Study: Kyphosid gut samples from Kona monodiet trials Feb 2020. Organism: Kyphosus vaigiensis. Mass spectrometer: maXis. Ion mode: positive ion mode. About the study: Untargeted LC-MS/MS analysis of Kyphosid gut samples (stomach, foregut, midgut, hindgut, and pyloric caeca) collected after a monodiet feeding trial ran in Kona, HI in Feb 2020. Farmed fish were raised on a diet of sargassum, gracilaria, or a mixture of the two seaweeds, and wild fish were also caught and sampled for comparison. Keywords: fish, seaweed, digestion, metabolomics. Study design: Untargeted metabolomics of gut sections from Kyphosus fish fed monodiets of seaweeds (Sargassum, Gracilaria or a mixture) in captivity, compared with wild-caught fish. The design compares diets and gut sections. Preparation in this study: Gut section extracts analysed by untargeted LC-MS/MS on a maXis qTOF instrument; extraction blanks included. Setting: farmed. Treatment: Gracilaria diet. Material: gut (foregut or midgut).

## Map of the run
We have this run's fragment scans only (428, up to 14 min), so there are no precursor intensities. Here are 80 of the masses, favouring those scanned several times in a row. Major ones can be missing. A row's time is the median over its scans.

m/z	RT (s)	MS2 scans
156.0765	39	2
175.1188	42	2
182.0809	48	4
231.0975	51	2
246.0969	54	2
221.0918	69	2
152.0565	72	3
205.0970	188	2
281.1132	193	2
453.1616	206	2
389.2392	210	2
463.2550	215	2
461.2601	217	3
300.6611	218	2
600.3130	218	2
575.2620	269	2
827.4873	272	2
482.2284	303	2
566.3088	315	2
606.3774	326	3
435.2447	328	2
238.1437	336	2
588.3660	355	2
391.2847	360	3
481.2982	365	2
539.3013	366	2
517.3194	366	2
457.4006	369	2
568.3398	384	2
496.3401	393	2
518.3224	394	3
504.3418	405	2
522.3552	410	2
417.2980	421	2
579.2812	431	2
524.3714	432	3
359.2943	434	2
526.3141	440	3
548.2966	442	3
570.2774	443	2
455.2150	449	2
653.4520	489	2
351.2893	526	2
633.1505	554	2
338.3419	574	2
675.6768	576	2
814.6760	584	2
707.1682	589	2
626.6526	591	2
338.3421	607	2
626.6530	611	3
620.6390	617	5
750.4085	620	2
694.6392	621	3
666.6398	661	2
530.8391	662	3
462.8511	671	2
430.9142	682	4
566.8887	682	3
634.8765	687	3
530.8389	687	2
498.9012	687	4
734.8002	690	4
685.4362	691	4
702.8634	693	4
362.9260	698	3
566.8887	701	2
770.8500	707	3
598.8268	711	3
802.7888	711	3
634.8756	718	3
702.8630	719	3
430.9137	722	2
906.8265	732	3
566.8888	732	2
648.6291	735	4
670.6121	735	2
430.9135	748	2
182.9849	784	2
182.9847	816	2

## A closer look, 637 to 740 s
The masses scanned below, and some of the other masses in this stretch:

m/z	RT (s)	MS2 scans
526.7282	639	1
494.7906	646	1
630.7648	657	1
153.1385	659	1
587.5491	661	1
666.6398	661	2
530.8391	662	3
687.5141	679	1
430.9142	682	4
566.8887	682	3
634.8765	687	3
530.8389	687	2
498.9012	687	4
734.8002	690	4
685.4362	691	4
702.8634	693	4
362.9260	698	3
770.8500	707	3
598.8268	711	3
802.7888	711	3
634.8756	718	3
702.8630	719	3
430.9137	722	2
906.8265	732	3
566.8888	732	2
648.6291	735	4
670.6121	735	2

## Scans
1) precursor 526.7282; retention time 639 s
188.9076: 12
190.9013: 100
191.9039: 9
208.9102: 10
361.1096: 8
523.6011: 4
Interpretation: Reads as inorganic or metal-containing ion. Estimated probability 0.80.

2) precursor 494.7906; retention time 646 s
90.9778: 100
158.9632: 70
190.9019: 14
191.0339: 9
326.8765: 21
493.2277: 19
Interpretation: Reads as inorganic or metal-containing ion. Estimated probability 0.80.

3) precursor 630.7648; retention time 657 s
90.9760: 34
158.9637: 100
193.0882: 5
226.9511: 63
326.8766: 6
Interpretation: Reads as inorganic or metal-containing ion. Estimated probability 0.80.

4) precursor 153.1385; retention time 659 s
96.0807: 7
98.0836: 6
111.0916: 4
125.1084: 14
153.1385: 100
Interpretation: Ion formula C9H17N2+; adduct and structure open. Estimated probability 1.00. Class: Azepanes.
Peak assignments: 96.0807 C6H10N+ | 111.0916 C6H11N2+ | 153.1385 precursor

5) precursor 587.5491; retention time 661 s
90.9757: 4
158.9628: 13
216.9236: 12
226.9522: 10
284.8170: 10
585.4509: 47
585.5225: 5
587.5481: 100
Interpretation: Reads as inorganic or metal-containing ion. Estimated probability 0.80.

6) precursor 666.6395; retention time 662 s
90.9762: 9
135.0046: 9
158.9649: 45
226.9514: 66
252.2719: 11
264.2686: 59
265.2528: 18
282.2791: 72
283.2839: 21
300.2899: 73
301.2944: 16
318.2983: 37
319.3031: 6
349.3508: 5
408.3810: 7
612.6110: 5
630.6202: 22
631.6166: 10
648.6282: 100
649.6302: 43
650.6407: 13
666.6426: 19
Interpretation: Probably Cer 42:1;O3, C42H83NO4, as [M+H]+. This scan alone may not settle the call. Estimated probability 0.72.
Peak assignments: 264.2686 C18H34N+ | 265.2528 C18H33O+ | 282.2791 C18H36NO+ | 300.2899 C18H38NO2+ | 648.6282 C42H82NO3+ | 666.6426 precursor

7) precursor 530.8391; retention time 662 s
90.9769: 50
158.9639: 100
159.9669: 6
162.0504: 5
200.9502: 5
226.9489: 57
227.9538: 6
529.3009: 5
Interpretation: Reads as salt cluster ion (C5H9O12Cl2Na7K+). Estimated probability 0.85.

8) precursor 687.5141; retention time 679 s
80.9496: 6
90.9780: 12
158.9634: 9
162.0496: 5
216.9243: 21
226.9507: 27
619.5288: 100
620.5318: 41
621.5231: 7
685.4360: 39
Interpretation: Reads as inorganic or metal-containing ion. Estimated probability 0.80.

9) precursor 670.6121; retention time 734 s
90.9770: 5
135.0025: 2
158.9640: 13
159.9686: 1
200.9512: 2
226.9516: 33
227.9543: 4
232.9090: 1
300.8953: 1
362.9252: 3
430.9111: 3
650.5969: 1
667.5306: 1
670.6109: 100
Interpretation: Ion formula C42H81NNaO3+; adduct and structure open. Another ion of the same compound would help confirm this.

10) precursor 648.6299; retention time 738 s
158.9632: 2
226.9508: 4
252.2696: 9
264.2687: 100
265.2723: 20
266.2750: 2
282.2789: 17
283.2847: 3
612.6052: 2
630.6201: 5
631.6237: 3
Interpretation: The fragments point to ceramide: Cer 18:1;O2/24:1, C42H81NO3, [M+H]+. Double-bond positions are not determined.
Peak assignments: 264.2687 C18H34N+ | 282.2789 C18H36NO+ | 630.6201 C42H80NO2+

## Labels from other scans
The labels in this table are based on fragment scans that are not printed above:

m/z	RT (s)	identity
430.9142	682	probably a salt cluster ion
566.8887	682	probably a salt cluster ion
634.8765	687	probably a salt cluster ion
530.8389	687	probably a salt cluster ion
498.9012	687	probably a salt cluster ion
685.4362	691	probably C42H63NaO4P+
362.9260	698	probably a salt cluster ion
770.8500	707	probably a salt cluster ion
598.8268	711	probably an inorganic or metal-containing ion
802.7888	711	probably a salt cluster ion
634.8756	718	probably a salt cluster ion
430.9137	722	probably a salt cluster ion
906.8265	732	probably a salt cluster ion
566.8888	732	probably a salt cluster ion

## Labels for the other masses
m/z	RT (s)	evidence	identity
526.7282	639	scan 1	probably an inorganic or metal-containing ion
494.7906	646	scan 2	probably an inorganic or metal-containing ion
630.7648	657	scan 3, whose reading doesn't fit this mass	no label
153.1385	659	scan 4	C9H17N2+
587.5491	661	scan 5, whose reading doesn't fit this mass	no label
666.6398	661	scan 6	likely Cer 42:1;O3, C42H83NO4 [M+H]+
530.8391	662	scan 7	probably a salt cluster ion
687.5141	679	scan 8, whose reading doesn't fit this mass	no label
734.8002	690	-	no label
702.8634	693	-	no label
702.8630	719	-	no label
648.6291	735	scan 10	Cer 18:1;O2/24:1, C42H81NO3 [M+H]+
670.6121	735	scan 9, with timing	probably [M+Na]+ of the molecule that gives 648.6291 (Cer 18:1;O2/24:1)

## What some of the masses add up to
- At 735 s, 2 masses probably come from one molecule, Cer 18:1;O2/24:1 (C42H81NO3): 648.6291 [M+H]+ and 670.6121 [M+Na]+.